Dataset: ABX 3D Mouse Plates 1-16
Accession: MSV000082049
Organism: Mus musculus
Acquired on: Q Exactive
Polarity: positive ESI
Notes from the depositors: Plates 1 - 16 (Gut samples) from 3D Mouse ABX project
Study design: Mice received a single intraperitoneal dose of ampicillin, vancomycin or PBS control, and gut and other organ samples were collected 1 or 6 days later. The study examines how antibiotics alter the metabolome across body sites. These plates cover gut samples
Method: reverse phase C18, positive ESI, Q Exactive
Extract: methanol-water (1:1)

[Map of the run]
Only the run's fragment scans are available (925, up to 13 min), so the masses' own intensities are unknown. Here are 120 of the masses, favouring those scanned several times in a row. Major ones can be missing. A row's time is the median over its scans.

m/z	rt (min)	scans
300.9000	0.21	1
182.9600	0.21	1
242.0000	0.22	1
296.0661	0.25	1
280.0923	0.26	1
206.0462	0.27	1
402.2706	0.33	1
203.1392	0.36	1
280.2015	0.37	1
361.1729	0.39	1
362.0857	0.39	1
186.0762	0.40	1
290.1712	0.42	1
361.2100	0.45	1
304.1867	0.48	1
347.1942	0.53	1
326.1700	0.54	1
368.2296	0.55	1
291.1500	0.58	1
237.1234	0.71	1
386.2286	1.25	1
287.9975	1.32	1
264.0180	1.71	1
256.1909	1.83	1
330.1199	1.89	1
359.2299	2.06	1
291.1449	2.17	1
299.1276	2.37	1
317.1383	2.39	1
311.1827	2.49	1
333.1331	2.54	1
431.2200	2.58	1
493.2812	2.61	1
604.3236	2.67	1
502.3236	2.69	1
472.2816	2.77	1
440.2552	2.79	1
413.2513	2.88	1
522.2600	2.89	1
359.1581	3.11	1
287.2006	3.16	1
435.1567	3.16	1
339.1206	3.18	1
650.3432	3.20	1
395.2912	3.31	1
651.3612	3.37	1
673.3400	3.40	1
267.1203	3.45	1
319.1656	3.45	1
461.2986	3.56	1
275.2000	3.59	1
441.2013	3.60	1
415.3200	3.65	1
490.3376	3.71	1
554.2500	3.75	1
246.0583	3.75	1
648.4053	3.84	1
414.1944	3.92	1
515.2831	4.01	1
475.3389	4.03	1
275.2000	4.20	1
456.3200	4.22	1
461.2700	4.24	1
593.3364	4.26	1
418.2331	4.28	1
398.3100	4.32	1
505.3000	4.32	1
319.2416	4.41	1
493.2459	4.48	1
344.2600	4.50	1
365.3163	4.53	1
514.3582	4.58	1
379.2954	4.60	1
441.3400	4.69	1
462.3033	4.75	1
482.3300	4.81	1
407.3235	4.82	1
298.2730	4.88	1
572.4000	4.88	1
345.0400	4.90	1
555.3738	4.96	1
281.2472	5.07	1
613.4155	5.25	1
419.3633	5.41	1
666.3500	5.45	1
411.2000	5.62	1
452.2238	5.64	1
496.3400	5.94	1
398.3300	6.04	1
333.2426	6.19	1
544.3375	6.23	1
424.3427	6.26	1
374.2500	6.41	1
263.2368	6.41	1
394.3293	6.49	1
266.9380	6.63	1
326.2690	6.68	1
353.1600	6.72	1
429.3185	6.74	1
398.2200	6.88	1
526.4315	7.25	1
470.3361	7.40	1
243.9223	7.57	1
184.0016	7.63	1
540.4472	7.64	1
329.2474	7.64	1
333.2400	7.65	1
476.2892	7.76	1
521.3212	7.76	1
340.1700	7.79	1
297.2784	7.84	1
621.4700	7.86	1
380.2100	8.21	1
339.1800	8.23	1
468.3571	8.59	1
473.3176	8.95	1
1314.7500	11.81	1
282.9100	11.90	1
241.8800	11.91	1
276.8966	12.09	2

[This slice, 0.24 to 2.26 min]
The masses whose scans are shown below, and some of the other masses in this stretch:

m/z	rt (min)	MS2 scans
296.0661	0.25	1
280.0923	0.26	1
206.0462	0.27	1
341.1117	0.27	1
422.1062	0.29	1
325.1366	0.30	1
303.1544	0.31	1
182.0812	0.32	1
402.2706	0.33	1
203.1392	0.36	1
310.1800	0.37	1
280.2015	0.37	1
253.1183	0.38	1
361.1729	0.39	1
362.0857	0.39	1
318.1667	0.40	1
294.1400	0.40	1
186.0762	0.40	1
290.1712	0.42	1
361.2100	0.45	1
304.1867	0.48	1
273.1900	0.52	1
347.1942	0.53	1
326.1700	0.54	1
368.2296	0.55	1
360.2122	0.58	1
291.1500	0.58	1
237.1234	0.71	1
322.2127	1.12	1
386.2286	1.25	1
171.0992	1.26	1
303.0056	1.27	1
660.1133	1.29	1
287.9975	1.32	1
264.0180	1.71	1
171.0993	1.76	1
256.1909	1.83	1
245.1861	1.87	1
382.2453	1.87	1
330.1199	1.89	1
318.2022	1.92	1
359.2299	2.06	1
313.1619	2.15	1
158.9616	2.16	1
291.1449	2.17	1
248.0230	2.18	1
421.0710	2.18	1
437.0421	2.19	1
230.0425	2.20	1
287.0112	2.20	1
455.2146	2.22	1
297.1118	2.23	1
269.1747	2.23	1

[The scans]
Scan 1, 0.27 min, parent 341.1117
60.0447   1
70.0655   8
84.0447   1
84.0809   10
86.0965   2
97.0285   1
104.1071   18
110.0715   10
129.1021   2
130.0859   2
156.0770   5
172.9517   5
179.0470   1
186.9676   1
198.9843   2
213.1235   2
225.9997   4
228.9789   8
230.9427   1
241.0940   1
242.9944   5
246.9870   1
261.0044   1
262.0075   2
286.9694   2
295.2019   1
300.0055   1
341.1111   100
Small ions: 156.0770 C6H10N3O2+, 110.0715 C5H8N3+, 104.1071 C5H14NO+, 97.0285 C5H5O2+, 86.0965 C5H12N+, 84.0809 C5H10N+, 84.0447 C4H6NO+, 70.0655 C4H8N+, 60.0447 C2H6NO+.

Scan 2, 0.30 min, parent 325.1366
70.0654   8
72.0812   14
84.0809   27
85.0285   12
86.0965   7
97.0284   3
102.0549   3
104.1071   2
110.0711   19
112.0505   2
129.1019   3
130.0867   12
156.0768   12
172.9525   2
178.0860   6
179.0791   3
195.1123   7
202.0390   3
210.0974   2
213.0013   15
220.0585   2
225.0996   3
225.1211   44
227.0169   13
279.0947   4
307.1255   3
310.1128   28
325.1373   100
[M+Na]+ of C13H22N2O6; best candidate, uncertain: Mycosporine glutaminol, COC1=C(NC(CO)CCC(N)=O)CC(O)(CO)CC1=O. Another ion of the same compound would help confirm this.
Peak formulas, by exact mass:
  325.1373: C13H22N2NaO6+ (precursor)
  310.1128: C12H19N2NaO6+•
  307.1255: C13H20N2NaO5+
  279.0947: C11H16N2NaO5+
  225.1211: C9H18N2NaO3+
  220.0585: C9H11NNaO4+
  210.0974: C7H16NO6+
  195.1123: C10H15N2O2+
  179.0791: C7H12N2NaO2+
  178.0860: C10H12NO2+
  130.0867: C6H12NO2+
  129.1019: C6H13N2O+
  104.1071: C5H14NO+
  102.0549: C4H8NO2+
  97.0284: C5H5O2+
  86.0965: C5H12N+
  85.0285: C4H5O2+
  84.0809: C5H10N+
  72.0812: C4H10N+
  70.0654: C4H8N+

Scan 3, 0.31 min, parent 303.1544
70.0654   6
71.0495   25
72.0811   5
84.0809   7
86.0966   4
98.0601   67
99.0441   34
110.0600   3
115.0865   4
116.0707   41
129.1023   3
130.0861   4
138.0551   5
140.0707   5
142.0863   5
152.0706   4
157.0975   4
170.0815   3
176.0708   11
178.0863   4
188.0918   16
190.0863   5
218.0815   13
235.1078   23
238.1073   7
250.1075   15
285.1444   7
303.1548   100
Comes out with scan 2, and the two masses fit one molecule, C13H22N2O6, as [M+Na]+ there and [M+H]+ here. [M+H]+ of C13H22N2O6; best candidate, uncertain: Mycosporine glutaminol, COC1=C(NC(CO)CCC(N)=O)CC(O)(CO)CC1=O. Likely class: Carboxylic acids and derivatives.
Peak formulas, by exact mass:
  303.1548: C13H23N2O6+ (precursor)
  285.1444: C13H21N2O5+
  250.1075: C13H16NO4+
  238.1073: C12H16NO4+
  235.1078: C12H15N2O3+
  218.0815: C12H12NO3+
  190.0863: C11H12NO2+
  188.0918: C8H14NO4+
  178.0863: C10H12NO2+
  176.0708: C10H10NO2+
  170.0815: C8H12NO3+
  157.0975: C7H13N2O2+
  152.0706: C8H10NO2+
  142.0863: C7H12NO2+
  140.0707: C7H10NO2+
  138.0551: C7H8NO2+
  130.0861: C6H12NO2+
  129.1023: C6H13N2O+
  116.0707: C5H10NO2+
  115.0865: C5H11N2O+
  110.0600: C6H8NO+
  99.0441: C5H7O2+
  98.0601: C5H8NO+
  86.0966: C5H12N+
  84.0809: C5H10N+
  72.0811: C4H10N+
  71.0495: C4H7O+
  70.0654: C4H8N+
Candidates for C13H22N2O6 [M+H]+, with the chance of each:
  Mycosporine glutaminol, COC1=C(NC(CO)CCC(N)=O)CC(O)(CO)CC1=O, p=62%
  Mycosporine-ornithine, COC1=C(NCCCC(N)C(=O)O)CC(O)(CO)CC1=O, p=7%
  none of these, p=31%

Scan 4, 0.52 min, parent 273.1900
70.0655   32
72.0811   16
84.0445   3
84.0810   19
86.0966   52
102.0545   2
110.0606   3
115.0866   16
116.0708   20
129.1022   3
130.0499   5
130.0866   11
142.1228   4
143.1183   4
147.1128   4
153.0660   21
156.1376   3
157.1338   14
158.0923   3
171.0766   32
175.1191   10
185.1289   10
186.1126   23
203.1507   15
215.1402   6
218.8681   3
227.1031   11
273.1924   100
Small ions: 158.0923 C6H12N3O2+, 147.1128 C6H15N2O2+, 86.0966 C5H12N+, 72.0811 C4H10N+, 70.0655 C4H8N+.

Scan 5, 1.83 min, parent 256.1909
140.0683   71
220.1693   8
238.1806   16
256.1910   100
Best ion formula, uncertain: C14H26NO3+.

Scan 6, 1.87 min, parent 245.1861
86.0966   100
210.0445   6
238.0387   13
[M+H]+ of C12H24N2O3; a weak lead is H-Leu-Ile-OH, CCC(C)C(NC(=O)C(N)CC(C)C)C(=O)O or something close to it. Likely class: Carboxylic acids and derivatives. This scan alone may not settle the call.
Peak formulas, by exact mass:
  86.0966: C5H12N+

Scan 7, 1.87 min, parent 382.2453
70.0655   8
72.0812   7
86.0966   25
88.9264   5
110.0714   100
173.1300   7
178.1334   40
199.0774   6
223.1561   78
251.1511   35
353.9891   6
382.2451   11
C18H32N5O4+; most likely C18H31N5O4 as [M+H]+. No structure assigned.
Peak formulas, by exact mass:
  382.2451: C18H32N5O4+ (precursor)
  251.1511: C12H19N4O2+
  223.1561: C11H19N4O+
  178.1334: C10H16N3+
  110.0714: C5H8N3+
  86.0966: C5H12N+
  72.0812: C4H10N+
  70.0655: C4H8N+
Candidates for C18H31N5O4 [M+H]+, with the chance of each:
  CC(C)CC(NC(=O)C(CC(C)C)NC(=O)C(N)Cc1cnc[nH]1)C(=O)O, p=16%
  CCC(C)C(NC(=O)C(CC(C)C)NC(=O)C(N)Cc1cnc[nH]1)C(=O)O, p=8%
  CCC(C)C(NC(=O)C(NC(=O)C(N)Cc1cnc[nH]1)C(C)CC)C(=O)O, p=8%
  CCC(C)C(NC(=O)C(N)Cc1cnc[nH]1)C(=O)NC(CC(C)C)C(=O)O, p=6%
  none of these, p=62%

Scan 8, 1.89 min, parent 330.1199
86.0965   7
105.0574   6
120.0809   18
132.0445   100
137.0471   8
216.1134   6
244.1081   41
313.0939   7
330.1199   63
Small ions: 120.0809 C8H10N+, 86.0965 C5H12N+.

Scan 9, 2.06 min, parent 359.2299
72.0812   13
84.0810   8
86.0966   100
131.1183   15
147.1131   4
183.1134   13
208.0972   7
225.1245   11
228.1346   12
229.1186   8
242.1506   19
[M+H]+ of C16H30N4O5; a weak lead is Ile-Gln-Val, CCC(C)C(N)C(=O)NC(CCC(N)=O)C(=O)NC(C(=O)O)C(C)C or something close to it.
Peak formulas, by exact mass:
  242.1506: C11H20N3O3+
  229.1186: C10H17N2O4+
  228.1346: C10H18N3O3+
  225.1245: C11H17N2O3+
  183.1134: C9H15N2O2+
  147.1131: C6H15N2O2+
  131.1183: C6H15N2O+
  86.0966: C5H12N+
  84.0810: C5H10N+
  72.0812: C4H10N+
Candidates for C16H30N4O5 [M+H]+, with the chance of each:
  Ile-Gln-Val, CCC(C)C(N)C(=O)NC(CCC(N)=O)C(=O)NC(C(=O)O)C(C)C, p=38%
  Leu-Gln-Val, CC(C)CC(N)C(=O)NC(CCC(N)=O)C(=O)NC(C(=O)O)C(C)C, p=11%
  none of these, p=51%

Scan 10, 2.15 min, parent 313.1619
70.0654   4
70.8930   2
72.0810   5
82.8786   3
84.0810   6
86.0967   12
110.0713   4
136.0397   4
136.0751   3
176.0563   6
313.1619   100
Small ions: 110.0713 C5H8N3+, 86.0967 C5H12N+, 84.0810 C5H10N+, 72.0810 C4H10N+, 70.0654 C4H8N+.

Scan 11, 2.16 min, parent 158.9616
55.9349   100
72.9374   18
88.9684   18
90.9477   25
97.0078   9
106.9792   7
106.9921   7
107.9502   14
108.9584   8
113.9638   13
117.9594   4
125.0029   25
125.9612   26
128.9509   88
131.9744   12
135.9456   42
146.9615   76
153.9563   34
Likely salt cluster ion.

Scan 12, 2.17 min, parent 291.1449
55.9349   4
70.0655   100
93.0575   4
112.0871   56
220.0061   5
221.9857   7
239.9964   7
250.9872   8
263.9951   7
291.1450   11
Small ions: 112.0871 C5H10N3+, 70.0655 C4H8N+. Tentative formulas, best first: C14H19N4O3+ 0.31.

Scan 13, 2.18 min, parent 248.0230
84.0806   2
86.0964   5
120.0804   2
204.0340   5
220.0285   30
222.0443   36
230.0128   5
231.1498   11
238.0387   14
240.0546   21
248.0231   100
Reads as calcium adduct ion (CaC10H10NO4+).

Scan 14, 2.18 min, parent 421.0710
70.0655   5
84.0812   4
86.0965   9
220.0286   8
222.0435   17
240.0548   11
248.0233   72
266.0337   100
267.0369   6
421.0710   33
Small ions: 86.0965 C5H12N+, 70.0655 C4H8N+. Tentative formulas, best first: C18H17N2O8S+ 0.27.

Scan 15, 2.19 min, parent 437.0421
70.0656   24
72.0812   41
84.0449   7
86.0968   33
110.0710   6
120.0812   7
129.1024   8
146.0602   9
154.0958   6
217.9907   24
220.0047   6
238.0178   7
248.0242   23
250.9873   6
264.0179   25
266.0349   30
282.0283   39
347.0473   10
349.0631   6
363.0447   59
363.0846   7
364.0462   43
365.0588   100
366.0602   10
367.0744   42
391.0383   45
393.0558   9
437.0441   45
Precursor loses CH2O2 to 391.0383. Small ions: 129.1024 C6H13N2O+, 120.0812 C8H10N+, 110.0710 C5H8N3+, 86.0968 C5H12N+, 84.0449 C4H6NO+, 72.0812 C4H10N+, 70.0656 C4H8N+.

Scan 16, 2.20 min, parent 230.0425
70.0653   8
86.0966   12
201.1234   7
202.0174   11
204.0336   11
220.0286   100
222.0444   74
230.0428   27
Best ion formula, uncertain: C10H9NNaO4+. Another ion of the same compound would help confirm this. Much of the strong signal is not assigned to this ion.

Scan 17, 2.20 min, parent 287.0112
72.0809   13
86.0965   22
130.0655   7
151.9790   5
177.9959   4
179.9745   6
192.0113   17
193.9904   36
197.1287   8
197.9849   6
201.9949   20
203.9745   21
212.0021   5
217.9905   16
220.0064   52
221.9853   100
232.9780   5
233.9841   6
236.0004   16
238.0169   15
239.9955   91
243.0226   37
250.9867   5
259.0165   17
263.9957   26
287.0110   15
Reads as iron adduct ion (FeC12H11N2O3+).

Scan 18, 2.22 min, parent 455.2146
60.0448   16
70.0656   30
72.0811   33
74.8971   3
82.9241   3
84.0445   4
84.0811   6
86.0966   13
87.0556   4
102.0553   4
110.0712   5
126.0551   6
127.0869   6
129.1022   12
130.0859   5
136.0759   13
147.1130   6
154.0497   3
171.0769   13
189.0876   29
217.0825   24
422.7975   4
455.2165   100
Best ion formula, uncertain: C20H31N4O8+. Another ion of the same compound would help confirm this.
Peak formulas, by exact mass:
  455.2165: C20H31N4O8+ (precursor)
  217.0825: C8H13N2O5+
  189.0876: C7H13N2O4+
  171.0769: C7H11N2O3+
  154.0497: C7H8NO3+
  147.1130: C6H15N2O2+
  136.0759: C8H10NO+
  130.0859: C6H12NO2+
  129.1022: C6H13N2O+
  127.0869: C6H11N2O+
  126.0551: C6H8NO2+
  110.0712: C5H8N3+
  102.0553: C4H8NO2+
  87.0556: C3H7N2O+
  86.0966: C5H12N+
  84.0811: C5H10N+
  84.0445: C4H6NO+
  72.0811: C4H10N+
  70.0656: C4H8N+
  60.0448: C2H6NO+

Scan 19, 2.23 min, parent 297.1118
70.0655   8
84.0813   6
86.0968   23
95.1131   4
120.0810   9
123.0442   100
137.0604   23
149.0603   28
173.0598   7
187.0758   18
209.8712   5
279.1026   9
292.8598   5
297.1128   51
Small ions: 137.0604 C8H9O2+, 123.0442 C7H7O2+, 120.0810 C8H10N+, 86.0968 C5H12N+, 84.0813 C5H10N+, 70.0655 C4H8N+.

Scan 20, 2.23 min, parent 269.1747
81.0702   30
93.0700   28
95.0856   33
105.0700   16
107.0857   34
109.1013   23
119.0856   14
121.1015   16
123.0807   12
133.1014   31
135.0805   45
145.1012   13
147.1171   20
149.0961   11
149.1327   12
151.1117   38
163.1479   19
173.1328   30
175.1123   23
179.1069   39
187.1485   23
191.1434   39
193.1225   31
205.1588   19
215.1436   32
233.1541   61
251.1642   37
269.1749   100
Precursor loses H2O to 251.1642, 2 H2O to 233.1541, 3 H2O to 215.1436, CH2O2 + H2O to 205.1588. Small ions: 163.1479 C12H19+, 149.1327 C11H17+, 147.1171 C11H15+, 135.0805 C9H11O+, 133.1014 C10H13+, 123.0807 C8H11O+, 121.1015 C9H13+, 119.0856 C9H11+, 109.1013 C8H13+, 107.0857 C8H11+, 105.0700 C8H9+, 95.0856 C7H11+, 93.0700 C7H9+, 81.0702 C6H9+.

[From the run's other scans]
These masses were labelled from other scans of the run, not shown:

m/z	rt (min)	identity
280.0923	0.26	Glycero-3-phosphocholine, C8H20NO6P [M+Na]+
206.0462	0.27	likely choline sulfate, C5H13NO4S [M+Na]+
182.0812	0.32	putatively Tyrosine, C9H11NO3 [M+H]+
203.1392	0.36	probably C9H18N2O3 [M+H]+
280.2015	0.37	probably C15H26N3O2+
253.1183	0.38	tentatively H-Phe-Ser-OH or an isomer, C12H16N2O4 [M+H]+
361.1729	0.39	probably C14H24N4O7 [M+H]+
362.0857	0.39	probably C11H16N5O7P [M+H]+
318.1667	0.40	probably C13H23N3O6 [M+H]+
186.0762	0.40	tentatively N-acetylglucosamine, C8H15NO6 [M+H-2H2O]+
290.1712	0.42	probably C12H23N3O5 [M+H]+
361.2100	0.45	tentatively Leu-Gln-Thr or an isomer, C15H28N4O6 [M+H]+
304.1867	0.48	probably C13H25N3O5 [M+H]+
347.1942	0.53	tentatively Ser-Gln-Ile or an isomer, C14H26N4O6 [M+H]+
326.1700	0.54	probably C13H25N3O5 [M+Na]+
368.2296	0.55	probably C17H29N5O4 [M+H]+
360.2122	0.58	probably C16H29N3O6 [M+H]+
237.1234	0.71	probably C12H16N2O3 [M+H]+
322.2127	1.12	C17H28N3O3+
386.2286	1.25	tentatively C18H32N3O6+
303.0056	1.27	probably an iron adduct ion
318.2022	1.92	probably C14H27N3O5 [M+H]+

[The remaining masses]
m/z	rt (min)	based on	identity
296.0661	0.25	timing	probably [M+K]+ of the molecule that gives 280.0923 (Glycero-3-phosphocholine)
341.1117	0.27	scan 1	unlabelled
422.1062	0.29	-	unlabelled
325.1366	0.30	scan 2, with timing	probably [M+Na]+ of the molecule that gives 303.1544 (tentatively Mycosporine glutaminol)
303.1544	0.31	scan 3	tentatively Mycosporine glutaminol, C13H22N2O6 [M+H]+
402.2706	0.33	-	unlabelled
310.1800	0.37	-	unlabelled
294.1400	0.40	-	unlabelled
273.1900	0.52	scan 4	unlabelled
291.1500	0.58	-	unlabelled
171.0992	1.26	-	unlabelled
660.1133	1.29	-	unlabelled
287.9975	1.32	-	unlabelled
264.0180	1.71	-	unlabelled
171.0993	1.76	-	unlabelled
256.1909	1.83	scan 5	tentatively C14H26NO3+
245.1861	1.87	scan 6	tentatively H-Leu-Ile-OH or an isomer, C12H24N2O3 [M+H]+
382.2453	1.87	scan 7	probably C18H31N5O4 [M+H]+
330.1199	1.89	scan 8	unlabelled
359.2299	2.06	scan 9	tentatively Ile-Gln-Val or an isomer, C16H30N4O5 [M+H]+
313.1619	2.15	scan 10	unlabelled
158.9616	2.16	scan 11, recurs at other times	probably a salt cluster ion (perhaps background, or a peak's tail)
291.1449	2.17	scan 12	unlabelled
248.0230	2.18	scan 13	probably a calcium adduct ion
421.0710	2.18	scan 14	unlabelled
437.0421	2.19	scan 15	unlabelled
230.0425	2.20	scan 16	tentatively C10H9NNaO4+ (the spectrum may be mixed)
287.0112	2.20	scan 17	probably an iron adduct ion
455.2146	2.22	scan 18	tentatively C20H31N4O8+
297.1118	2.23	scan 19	unlabelled
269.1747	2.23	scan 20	unlabelled

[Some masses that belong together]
- At 0.26 min, 2 masses probably come from one molecule, Glycero-3-phosphocholine (C8H20NO6P): 280.0923 [M+Na]+ and 296.0661 [M+K]+.
- At 0.31 min, 2 masses probably come from one molecule, tentatively Mycosporine glutaminol (C13H22N2O6): 303.1544 [M+H]+ and 325.1366 [M+Na]+.